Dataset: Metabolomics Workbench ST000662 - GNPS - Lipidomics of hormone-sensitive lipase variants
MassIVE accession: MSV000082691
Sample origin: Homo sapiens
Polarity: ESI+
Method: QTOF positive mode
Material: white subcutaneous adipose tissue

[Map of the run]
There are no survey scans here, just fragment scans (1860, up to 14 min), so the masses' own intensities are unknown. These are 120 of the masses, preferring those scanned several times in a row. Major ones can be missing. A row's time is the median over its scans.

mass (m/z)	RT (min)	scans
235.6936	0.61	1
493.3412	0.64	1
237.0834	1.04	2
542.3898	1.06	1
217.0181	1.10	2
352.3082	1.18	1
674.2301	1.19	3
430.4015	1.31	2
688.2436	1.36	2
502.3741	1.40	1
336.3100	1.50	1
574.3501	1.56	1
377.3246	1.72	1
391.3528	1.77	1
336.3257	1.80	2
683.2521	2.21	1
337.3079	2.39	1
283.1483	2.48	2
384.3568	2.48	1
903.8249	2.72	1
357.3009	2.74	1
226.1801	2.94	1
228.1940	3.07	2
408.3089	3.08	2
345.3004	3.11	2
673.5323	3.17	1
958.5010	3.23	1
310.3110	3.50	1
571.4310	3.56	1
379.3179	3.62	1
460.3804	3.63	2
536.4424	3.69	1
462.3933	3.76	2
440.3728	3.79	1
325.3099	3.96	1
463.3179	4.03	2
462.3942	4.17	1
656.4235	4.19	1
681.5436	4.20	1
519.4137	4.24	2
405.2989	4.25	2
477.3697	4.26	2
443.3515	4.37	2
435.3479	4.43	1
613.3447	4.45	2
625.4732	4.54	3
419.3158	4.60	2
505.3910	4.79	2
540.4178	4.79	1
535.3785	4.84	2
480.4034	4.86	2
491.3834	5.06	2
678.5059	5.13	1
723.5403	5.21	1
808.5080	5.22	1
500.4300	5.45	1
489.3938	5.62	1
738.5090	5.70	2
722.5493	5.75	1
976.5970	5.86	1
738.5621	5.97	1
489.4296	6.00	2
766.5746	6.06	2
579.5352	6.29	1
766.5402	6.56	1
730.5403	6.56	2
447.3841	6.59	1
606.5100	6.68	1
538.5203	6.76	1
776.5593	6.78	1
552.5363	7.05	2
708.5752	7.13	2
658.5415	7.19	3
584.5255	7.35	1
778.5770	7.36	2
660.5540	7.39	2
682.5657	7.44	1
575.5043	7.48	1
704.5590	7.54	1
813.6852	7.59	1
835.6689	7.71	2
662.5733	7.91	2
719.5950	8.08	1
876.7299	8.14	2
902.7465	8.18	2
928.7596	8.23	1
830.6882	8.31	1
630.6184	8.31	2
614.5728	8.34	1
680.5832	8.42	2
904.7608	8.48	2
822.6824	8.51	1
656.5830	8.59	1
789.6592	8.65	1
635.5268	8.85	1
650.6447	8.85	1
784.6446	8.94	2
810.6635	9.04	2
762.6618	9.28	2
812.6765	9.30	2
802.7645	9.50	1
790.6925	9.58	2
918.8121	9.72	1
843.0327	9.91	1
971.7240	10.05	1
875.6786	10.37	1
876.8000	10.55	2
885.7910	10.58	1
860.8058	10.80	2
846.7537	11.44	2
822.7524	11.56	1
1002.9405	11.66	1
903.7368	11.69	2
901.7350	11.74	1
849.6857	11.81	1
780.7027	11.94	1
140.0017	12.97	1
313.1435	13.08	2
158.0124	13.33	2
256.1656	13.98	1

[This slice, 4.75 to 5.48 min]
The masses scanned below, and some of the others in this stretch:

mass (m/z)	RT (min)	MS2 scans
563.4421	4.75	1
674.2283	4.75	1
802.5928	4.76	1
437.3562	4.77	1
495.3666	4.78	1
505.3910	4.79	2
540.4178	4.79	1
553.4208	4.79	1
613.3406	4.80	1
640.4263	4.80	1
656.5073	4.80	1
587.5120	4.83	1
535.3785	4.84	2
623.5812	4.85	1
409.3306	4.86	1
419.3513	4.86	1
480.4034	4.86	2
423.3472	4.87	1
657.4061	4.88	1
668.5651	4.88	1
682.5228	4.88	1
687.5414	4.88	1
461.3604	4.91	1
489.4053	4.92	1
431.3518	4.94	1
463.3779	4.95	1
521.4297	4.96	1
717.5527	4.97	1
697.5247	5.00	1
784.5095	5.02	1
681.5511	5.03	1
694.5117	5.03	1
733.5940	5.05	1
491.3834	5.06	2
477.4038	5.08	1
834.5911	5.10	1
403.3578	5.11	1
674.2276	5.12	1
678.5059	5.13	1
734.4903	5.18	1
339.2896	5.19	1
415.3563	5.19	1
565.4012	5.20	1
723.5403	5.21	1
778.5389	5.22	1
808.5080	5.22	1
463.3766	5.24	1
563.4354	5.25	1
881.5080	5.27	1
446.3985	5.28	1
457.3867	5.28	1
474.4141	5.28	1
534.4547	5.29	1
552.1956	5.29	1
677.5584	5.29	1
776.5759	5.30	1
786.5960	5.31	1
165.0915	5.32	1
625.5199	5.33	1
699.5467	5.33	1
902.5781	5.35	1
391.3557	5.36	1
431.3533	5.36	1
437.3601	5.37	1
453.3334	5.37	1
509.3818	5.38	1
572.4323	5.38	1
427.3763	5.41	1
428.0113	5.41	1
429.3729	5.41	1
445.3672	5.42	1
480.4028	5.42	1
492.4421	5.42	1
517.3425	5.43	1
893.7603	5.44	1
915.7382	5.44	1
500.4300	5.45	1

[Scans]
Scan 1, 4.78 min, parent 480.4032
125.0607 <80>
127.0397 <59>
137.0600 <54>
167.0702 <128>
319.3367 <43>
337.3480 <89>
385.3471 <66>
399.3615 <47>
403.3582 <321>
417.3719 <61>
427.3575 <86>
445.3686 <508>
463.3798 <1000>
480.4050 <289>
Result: Likely formula C29H50O4 ([M+NH4]+, ion C29H54NO4+).
Peak assignments:
- 480.4050 precursor
- 463.3798 C29H51O4+ (loss of NH3)
- 445.3686 C29H49O3+ (loss of H2O + NH3)
- 427.3575 C29H47O2+ (loss of 2 H2O + NH3)
- 417.3719 C28H49O2+ (loss of CH5NO2)
- 403.3582 C27H47O2+ (loss of C2H7NO2)
- 399.3615 C28H47O+
- 385.3471 C27H45O+
- 337.3480 C23H45O+ (loss of C6H9NO3)
- 319.3367 C23H43+ (loss of C6H11NO4)
- 167.0702 C9H11O3+
- 137.0600 C8H9O2+
- 127.0397 C6H7O3+
- 125.0607 C7H9O2+
Possible structures for C29H50O4 [M+NH4]+ (probability):
- 0.11 Alpha-Tocospiro A, CC(=O)C1(O)C(C)=C(C)C(=O)C12CCC(C)(CCCC(C)CCCC(C)CCCC(C)C)O2
- 0.07 CC(=O)C12OC(C)(CCCC(C)CCCC(C)CCCC(C)C)CCC1(O)C(=O)C(C)=C2C
- 0.82 none of these

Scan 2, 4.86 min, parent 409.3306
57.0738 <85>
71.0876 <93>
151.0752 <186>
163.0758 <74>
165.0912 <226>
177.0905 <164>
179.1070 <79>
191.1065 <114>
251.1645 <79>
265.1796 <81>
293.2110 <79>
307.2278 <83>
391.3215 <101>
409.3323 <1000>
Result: The ion is best explained as C25H45O4+.
Peak assignments:
- 409.3323 precursor
- 391.3215 C25H43O3+ (loss of H2O)
- 307.2278 C19H31O3+ (loss of C6H14O)
- 293.2110 C18H29O3+ (loss of C7H16O)
- 265.1796 C16H25O3+ (loss of C9H20O)
- 251.1645 C15H23O3+ (loss of C10H22O)
- 191.1065 C12H15O2+
- 179.1070 C11H15O2+
- 177.0905 C11H13O2+
- 165.0912 C10H13O2+
- 163.0758 C10H11O2+
- 151.0752 C9H11O2+

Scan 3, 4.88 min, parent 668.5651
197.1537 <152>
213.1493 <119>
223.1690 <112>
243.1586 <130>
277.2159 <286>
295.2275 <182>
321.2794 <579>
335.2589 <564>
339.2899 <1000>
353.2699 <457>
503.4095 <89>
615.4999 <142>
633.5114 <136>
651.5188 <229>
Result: Tentative formulas, best first: C43H74NO4+, score 0.24. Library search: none.

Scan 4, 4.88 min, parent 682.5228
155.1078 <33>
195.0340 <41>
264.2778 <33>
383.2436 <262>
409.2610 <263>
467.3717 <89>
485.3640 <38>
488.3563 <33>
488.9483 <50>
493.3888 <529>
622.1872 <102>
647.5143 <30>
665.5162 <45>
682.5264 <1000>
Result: Best ion formula, uncertain: C39H72NO8+. A better scan would help confirm this.
Peak assignments:
- 682.5264 precursor
- 493.3888 C30H53O5+ (loss of C9H19NO3)
- 467.3717 C28H51O5+
- 409.2610 C23H37O6+
- 383.2436 C21H35O6+
- 155.1078 C9H15O2+

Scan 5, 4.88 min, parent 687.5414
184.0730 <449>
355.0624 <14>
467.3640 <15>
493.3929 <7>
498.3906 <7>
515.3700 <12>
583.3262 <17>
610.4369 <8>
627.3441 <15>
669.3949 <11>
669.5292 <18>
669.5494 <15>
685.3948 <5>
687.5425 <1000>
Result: [M+H]+ of SM 33:2;O2, C38H75N2O6P (rule-based lipid annotation).
Peak assignments:
- 687.5425 precursor
- 184.0730 C5H15NO4P+

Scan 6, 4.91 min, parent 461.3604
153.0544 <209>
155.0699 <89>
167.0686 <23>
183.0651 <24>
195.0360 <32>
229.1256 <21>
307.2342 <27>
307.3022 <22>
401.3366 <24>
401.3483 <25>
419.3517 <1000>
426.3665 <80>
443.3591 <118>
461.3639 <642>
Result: Losses from the precursor: C2H2O to 419.3517. Tentative formulas, best first: C27H50NaO4+, score 0.09. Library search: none.

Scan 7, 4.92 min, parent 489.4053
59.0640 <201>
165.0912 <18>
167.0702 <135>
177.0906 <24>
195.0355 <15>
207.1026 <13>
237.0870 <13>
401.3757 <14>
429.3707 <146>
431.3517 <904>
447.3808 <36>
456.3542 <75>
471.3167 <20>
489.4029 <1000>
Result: Tentative formulas, best first: C30H53N2O3+, score 0.37. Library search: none.

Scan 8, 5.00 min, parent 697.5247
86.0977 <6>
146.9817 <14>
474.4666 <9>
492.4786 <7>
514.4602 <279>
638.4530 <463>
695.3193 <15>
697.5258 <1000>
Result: Lipid SM 32:1;O2 (C37H75N2O6P, [M+Na]+); chains and positions are not fixed.
Peak assignments:
- 697.5258 precursor
- 638.4530 C34H66NNaO6P+ (loss of C3H9N)

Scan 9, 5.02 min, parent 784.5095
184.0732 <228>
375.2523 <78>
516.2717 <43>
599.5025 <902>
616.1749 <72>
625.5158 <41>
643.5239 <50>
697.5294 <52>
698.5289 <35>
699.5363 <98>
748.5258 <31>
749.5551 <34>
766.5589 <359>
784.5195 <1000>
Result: phosphatidylserine; PS 36:4; C42H74NO10P; [M+H]+. Only the total of carbons and double bonds is known.
Peak assignments:
- 784.5195 precursor
- 643.5239 C41H72O3P+ (loss of CH3NO7)
- 599.5025 C39H67O4+ (loss of C3H8NO6P)
- 516.2717 C25H43NO8P+
- 375.2523 C23H35O4+

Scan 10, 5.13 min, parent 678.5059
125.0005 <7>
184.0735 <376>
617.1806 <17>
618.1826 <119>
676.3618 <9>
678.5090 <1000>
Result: [M+H]+ of PC 28:0, C36H72NO8P (rule-based lipid annotation). Sum composition; the individual chains are not resolved.
Peak assignments:
- 678.5090 precursor
- 184.0735 C5H15NO4P+

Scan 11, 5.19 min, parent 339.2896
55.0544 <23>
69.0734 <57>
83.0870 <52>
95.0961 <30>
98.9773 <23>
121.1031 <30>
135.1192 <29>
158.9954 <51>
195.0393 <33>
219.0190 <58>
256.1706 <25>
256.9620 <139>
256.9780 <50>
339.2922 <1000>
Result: Small ions: 55.0544 C4H7+. No confident formula. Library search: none.

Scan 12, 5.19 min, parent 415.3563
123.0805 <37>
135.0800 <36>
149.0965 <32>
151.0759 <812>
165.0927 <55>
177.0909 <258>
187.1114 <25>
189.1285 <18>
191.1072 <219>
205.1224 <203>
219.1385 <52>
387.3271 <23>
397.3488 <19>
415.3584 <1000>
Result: Ion formula C28H47O2+; adduct and structure open.
Peak assignments:
- 415.3584 precursor
- 219.1385 C14H19O2+ (loss of C14H28)
- 205.1224 C13H17O2+
- 191.1072 C12H15O2+
- 177.0909 C11H13O2+
- 151.0759 C9H11O2+
- 135.0800 C9H11O+
- 123.0805 C8H11O+

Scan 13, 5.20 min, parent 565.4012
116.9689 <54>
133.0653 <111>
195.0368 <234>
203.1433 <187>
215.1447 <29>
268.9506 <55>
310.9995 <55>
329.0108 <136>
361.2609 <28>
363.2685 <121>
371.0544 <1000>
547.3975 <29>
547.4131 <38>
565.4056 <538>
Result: Ion formula C40H53O2+; adduct and structure open. Much of the strong signal is not assigned to this ion.

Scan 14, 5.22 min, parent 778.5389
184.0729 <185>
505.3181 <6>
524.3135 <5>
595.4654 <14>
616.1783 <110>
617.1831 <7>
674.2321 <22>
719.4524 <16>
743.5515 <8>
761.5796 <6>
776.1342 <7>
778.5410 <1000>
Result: Fragments are those of a phosphatidylcholine. Mass fits PC 36:6, C44H76NO8P, as [M+H]+.
Peak assignments:
- 778.5410 precursor
- 184.0729 C5H15NO4P+

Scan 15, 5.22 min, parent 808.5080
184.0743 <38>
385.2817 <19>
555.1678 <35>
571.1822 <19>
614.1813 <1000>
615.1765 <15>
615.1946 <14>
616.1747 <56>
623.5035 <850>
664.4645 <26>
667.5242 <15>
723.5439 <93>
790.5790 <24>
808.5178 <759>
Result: Level 3: PS 38:6 | C44H74NO10P | [M+H]+.

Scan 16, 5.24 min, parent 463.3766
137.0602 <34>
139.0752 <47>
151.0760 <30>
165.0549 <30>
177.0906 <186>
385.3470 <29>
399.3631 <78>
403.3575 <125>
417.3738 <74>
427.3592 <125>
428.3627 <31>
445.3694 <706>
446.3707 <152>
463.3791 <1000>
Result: Likely formula C29H50O4 ([M+H]+, ion C29H51O4+).
Peak assignments:
- 463.3791 precursor
- 445.3694 C29H49O3+ (loss of H2O)
- 427.3592 C29H47O2+ (loss of 2 H2O)
- 417.3738 C28H49O2+ (loss of CH2O2)
- 403.3575 C27H47O2+ (loss of C2H4O2)
- 399.3631 C28H47O+ (loss of CH2O2 + H2O)
- 385.3470 C27H45O+ (loss of C2H6O3)
- 177.0906 C11H13O2+
- 165.0549 C9H9O3+
- 151.0760 C9H11O2+
- 139.0752 C8H11O2+
- 137.0602 C8H9O2+
Possible structures for C29H50O4 [M+H]+ (probability):
- 0.12 CC1=C(C)C(=O)C2(CCC(C)(O)CCCC(C)CCCC(C)CCCC(C)C)OC2(C)C1=O
- 0.11 Alpha-Tocospiro A, CC(=O)C1(O)C(C)=C(C)C(=O)C12CCC(C)(CCCC(C)CCCC(C)CCCC(C)C)O2
- 0.11 CC1=C(CCC(C)(O)CCCC(C)CCCC(C)CCCC(C)C)C(=O)C2(C)OC2(C)C1=O
- 0.05 CC(=O)C12OC(C)(CCCC(C)CCCC(C)CCCC(C)C)CCC1(O)C(=O)C(C)=C2C
- 0.03 CC1=C2CCC(C)(CCCC(C)CCCC(C)CCCC(C)C)OC23OC3(C)C(C)(O)C1=O
- 0.58 none of these

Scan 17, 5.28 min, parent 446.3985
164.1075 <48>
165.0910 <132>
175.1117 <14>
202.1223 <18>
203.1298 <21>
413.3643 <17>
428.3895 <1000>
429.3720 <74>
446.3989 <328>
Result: Best ion formula, uncertain: C29H52NO2+.
Peak assignments:
- 446.3989 precursor
- 429.3720 C29H49O2+ (loss of NH3)
- 428.3895 C29H50NO+ (loss of H2O)
- 165.0910 C10H13O2+
- 164.1075 C10H14NO+
Possible structures for C29H51NO2 [M+H]+ (probability):
- 0.10 Cc1c(C)c2c(c(C)c1NO)CCC(C)(CCCC(C)CCCC(C)CCCC(C)C)O2
- 0.04 Cc1c(N)c(C)c2c(c1CO)OC(C)(CCCC(C)CCCC(C)CCCC(C)C)CC2 (in silico)
- 0.86 none of these

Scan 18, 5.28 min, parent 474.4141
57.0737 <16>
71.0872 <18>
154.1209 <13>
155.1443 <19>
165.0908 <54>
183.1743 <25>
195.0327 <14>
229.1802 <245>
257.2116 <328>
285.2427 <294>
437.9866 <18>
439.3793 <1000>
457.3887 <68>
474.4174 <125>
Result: Level 3: DG 24:0 | C27H52O5 | [M+NH4]+. Sum composition; the individual chains are not resolved.
Peak assignments:
- 474.4174 precursor
- 457.3887 C27H53O5+ (loss of NH3)
- 439.3793 C27H51O4+ (loss of H2O + NH3)
- 285.2427 C17H33O3+ (loss of C10H23NO2)
- 257.2116 C15H29O3+
- 229.1802 C13H25O3+
- 165.0908 C10H13O2+

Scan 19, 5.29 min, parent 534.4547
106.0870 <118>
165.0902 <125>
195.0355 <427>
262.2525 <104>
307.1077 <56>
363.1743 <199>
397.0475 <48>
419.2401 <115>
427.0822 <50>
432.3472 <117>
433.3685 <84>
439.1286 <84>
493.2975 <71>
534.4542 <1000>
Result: Small ions: 106.0870 C4H12NO2+. No confident formula. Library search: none.

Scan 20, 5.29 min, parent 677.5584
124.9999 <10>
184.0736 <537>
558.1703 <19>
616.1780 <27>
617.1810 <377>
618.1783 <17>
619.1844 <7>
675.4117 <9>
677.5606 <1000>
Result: [M+H]+ of SM 32:0;O2, C37H77N2O6P (rule-based lipid annotation). Sum composition; the individual chains are not resolved.
Peak assignments:
- 677.5606 precursor
- 184.0736 C5H15NO4P+

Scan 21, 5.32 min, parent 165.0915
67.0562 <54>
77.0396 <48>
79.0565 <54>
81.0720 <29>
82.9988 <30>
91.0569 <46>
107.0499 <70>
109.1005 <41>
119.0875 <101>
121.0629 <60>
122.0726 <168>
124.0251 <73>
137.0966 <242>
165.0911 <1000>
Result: Best ion formula, uncertain: C10H13O2+. The call may need more than this one scan.
Peak assignments:
- 165.0911 precursor
- 137.0966 C9H13O+ (loss of CO)
- 122.0726 C8H10O+•
- 107.0499 C7H7O+ (loss of C3H6O)
- 77.0396 C6H5+ (loss of C4H8O2)

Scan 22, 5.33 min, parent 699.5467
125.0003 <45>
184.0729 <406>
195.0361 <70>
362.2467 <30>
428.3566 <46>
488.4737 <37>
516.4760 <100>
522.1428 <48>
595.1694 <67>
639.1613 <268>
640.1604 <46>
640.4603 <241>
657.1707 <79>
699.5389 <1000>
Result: sphingomyelin; SM 34:3;O2; C39H75N2O6P; [M+H]+.
Peak assignments:
- 699.5389 precursor
- 184.0729 C5H15NO4P+
- 125.0003 C2H6O4P+

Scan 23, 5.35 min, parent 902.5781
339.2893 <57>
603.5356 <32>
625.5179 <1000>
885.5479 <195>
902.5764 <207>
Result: Likely formula C47H81O13P ([M+NH4]+, ion C47H85NO13P+). Class: Glycerophospholipids.
Peak assignments:
- 902.5764 precursor
- 885.5479 C47H82O13P+ (loss of NH3)
- 339.2893 C21H39O3+

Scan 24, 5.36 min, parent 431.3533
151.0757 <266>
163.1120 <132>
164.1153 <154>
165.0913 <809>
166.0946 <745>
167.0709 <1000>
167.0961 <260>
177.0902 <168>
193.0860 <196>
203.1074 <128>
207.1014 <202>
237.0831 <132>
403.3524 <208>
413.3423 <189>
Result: Ion formula C28H47O3+; adduct and structure open. A better scan would help confirm this.
Peak assignments:
- 413.3423 C28H45O2+ (loss of H2O)
- 207.1014 C12H15O3+
- 203.1074 C13H15O2+
- 193.0860 C11H13O3+
- 167.0709 C9H11O3+
- 165.0913 C10H13O2+
- 163.1120 C11H15O+
- 151.0757 C9H11O2+
Possible structures for C28H46O3 [M+H]+ (probability):
- 0.21 CC(=CCC1=C(O)C(C)=C(C)C(=O)C1=O)CCCC(C)CCCC(C)CCCC(C)C
- 0.15 CC1=C(C)C2=C(CCC(C)(CCCC(C)CCCC(C)CCCC(C)C)O2)C(=O)C1=O
- 0.64 none of these

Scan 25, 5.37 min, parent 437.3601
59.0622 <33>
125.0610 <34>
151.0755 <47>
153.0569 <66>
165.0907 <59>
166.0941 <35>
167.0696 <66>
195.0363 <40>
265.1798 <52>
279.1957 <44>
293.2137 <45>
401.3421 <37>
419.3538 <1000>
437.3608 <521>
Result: Tentative formulas, best first: C27H49O4+, score 0.19. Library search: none.

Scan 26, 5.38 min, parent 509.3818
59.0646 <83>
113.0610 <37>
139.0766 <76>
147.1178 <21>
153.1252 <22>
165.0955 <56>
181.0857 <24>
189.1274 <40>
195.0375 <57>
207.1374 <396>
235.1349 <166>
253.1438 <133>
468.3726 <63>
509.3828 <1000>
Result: Small ions: 147.1178 C11H15+, 139.0766 C8H11O2+, 113.0610 C6H9O2+. No confident formula. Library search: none.

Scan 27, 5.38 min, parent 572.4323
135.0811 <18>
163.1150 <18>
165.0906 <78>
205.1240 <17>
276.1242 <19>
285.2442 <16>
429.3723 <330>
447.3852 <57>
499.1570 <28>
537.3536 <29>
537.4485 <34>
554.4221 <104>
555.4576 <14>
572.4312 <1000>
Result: Level 4: C35H58NO5+.
Peak assignments:
- 572.4312 precursor
- 554.4221 C35H56NO4+ (loss of H2O)
- 447.3852 C29H51O3+ (loss of C6H7NO2)
- 429.3723 C29H49O2+ (loss of C6H9NO3)
- 285.2442 C17H33O3+
- 276.1242 C15H18NO4+
- 205.1240 C13H17O2+
- 165.0906 C10H13O2+
- 135.0811 C9H11O+

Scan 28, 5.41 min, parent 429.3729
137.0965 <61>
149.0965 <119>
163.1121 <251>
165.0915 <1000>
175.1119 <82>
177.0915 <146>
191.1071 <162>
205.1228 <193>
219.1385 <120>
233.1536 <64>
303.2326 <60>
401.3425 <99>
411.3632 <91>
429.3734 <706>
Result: Ion formula C29H49O2+; adduct and structure open. Class: Prenol lipids.
Peak assignments:
- 429.3734 precursor
- 411.3632 C29H47O+ (loss of H2O)
- 401.3425 C27H45O2+ (loss of C2H4)
- 303.2326 C20H31O2+ (loss of C9H18)
- 233.1536 C15H21O2+ (loss of C14H28)
- 219.1385 C14H19O2+
- 205.1228 C13H17O2+
- 191.1071 C12H15O2+
- 177.0915 C11H13O2+
- 175.1119 C12H15O+
- 165.0915 C10H13O2+
- 163.1121 C11H15O+
- 149.0965 C10H13O+
- 137.0965 C9H13O+

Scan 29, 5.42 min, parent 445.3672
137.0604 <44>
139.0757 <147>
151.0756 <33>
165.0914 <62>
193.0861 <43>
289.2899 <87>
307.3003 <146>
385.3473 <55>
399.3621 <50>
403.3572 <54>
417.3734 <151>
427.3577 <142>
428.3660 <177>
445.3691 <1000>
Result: Ion formula C29H49O3+; adduct and structure open.
Peak assignments:
- 445.3691 precursor
- 428.3660 C29H48O2+•
- 427.3577 C29H47O2+ (loss of H2O)
- 417.3734 C28H49O2+ (loss of CO)
- 403.3572 C27H47O2+ (loss of C2H2O)
- 399.3621 C28H47O+ (loss of CH2O2)
- 385.3473 C27H45O+ (loss of C2H4O2)
- 307.3003 C21H39O+ (loss of C8H10O2)
- 289.2899 C21H37+ (loss of C8H12O3)
- 193.0861 C11H13O3+
- 165.0914 C10H13O2+
- 151.0756 C9H11O2+
- 139.0757 C8H11O2+
- 137.0604 C8H9O2+

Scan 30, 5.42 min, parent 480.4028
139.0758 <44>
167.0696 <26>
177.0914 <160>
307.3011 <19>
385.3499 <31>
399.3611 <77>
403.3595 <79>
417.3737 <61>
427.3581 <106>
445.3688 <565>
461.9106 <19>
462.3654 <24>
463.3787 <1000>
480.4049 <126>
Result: Likely formula C29H50O4 ([M+NH4]+, ion C29H54NO4+).
Peak assignments:
- 480.4049 precursor
- 463.3787 C29H51O4+ (loss of NH3)
- 445.3688 C29H49O3+ (loss of H2O + NH3)
- 427.3581 C29H47O2+ (loss of 2 H2O + NH3)
- 417.3737 C28H49O2+ (loss of CH5NO2)
- 403.3595 C27H47O2+ (loss of C2H7NO2)
- 399.3611 C28H47O+
- 177.0914 C11H13O2+
- 139.0758 C8H11O2+
Possible structures for C29H50O4 [M+NH4]+ (probability):
- 0.16 CC1=C(CCC(C)(O)CCCC(C)CCCC(C)CCCC(C)C)C(=O)C2(C)OC2(C)C1=O
- 0.15 Alpha-Tocospiro A, CC(=O)C1(O)C(C)=C(C)C(=O)C12CCC(C)(CCCC(C)CCCC(C)CCCC(C)C)O2
- 0.10 CC1=C(C)C(=O)C2(CCC(C)(O)CCCC(C)CCCC(C)CCCC(C)C)OC2(C)C1=O
- 0.07 CC1=C2CCC(C)(CCCC(C)CCCC(C)CCCC(C)C)OC23OC3(C)C(C)(O)C1=O
- 0.05 CC(=O)C12OC(C)(CCCC(C)CCCC(C)CCCC(C)C)CCC1(O)C(=O)C(C)=C2C
- 0.47 none of these

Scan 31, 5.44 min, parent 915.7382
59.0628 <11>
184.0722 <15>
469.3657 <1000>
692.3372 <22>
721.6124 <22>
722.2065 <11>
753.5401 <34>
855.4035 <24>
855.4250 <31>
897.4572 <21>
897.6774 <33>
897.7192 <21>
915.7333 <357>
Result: Best ion formula, uncertain: C58H100NaO6+. This ion alone may not settle the call.
Peak assignments:
- 915.7333 precursor
- 469.3657 C29H50NaO3+

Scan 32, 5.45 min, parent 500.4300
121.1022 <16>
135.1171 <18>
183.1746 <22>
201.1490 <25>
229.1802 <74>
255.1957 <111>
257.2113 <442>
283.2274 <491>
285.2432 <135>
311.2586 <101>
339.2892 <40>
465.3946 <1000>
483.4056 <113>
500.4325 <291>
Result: diacylglycerol; DG 12:0_14:1; C29H54O5; [M+NH4]+. Chain lengths come from the fragments; sn-positions and double-bond positions are open.
Peak assignments:
- 500.4325 precursor
- 483.4056 C29H55O5+ (loss of NH3)
- 465.3946 C29H53O4+ (loss of H2O + NH3)
- 339.2892 C21H39O3+ (loss of C8H19NO2)
- 311.2586 C19H35O3+ (loss of C10H23NO2)
- 285.2432 C17H33O3+
- 283.2274 C17H31O3+
- 257.2113 C15H29O3+
- 255.1957 C15H27O3+
- 229.1802 C13H25O3+

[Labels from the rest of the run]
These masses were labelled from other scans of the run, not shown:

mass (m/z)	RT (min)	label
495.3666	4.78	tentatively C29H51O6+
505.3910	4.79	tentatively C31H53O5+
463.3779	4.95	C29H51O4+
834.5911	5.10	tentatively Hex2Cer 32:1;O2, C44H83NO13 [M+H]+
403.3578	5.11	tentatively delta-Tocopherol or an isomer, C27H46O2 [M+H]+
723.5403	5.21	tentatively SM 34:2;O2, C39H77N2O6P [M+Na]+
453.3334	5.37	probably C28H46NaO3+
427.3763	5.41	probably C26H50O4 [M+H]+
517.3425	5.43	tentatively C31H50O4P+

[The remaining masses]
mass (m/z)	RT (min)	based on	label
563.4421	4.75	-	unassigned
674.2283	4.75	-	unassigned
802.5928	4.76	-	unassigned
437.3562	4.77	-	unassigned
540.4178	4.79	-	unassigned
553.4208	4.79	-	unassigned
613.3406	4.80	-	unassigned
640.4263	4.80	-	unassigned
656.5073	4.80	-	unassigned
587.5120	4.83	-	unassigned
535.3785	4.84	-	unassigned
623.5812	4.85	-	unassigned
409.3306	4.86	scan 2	C25H45O4+
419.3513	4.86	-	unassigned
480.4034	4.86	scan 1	probably C29H50O4 [M+NH4]+
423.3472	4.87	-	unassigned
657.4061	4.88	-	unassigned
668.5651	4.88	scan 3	unassigned
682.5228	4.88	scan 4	tentatively C39H72NO8+
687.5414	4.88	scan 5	SM 33:2;O2, C38H75N2O6P [M+H]+
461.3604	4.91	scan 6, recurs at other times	unassigned (perhaps background, or a peak's tail)
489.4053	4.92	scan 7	unassigned
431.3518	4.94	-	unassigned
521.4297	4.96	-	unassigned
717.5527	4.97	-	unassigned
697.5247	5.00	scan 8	SM 32:1;O2, C37H75N2O6P [M+Na]+
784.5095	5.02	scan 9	PS 36:4, C42H74NO10P [M+H]+
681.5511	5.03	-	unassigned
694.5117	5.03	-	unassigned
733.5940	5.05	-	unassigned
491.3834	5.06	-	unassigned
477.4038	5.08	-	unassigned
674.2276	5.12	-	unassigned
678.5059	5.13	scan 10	PC 28:0, C36H72NO8P [M+H]+
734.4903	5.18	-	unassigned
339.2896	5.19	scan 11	unassigned
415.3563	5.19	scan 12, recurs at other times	C28H47O2+ (perhaps background, or a peak's tail)
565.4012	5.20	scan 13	probably C40H53O2+ (the spectrum may be mixed)
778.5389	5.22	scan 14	PC 36:6, C44H76NO8P [M+H]+
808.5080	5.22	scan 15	PS 38:6, C44H74NO10P [M+H]+
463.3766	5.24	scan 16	probably C29H50O4 [M+H]+
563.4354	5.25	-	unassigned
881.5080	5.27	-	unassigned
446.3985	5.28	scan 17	tentatively C29H52NO2+
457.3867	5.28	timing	probably [M+H]+ of the molecule that gives 474.4141 (DG 24:0)
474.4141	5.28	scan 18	DG 24:0, C27H52O5 [M+NH4]+
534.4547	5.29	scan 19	unassigned
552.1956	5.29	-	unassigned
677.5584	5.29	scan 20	SM 32:0;O2, C37H77N2O6P [M+H]+
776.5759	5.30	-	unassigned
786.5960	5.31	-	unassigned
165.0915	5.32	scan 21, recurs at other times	tentatively C10H13O2+ (perhaps background, or a peak's tail)
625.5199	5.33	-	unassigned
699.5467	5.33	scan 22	SM 34:3;O2, C39H75N2O6P [M+H]+
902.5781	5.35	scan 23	probably C47H81O13P [M+NH4]+
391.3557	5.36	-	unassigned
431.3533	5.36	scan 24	probably C28H47O3+
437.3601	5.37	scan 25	unassigned
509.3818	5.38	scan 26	unassigned
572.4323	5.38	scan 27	C35H58NO5+
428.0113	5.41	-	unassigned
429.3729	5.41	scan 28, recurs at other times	C29H49O2+ (perhaps background, or a peak's tail)
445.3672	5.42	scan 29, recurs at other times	C29H49O3+ (perhaps background, or a peak's tail)
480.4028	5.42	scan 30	probably C29H50O4 [M+NH4]+
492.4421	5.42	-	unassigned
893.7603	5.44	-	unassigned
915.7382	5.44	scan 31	tentatively C58H100NaO6+
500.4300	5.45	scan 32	DG 12:0_14:1, C29H54O5 [M+NH4]+

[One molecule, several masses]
- At 5.28 min, 2 masses probably come from one molecule, DG 24:0 (C27H52O5): 474.4141 [M+NH4]+ and 457.3867 [M+H]+.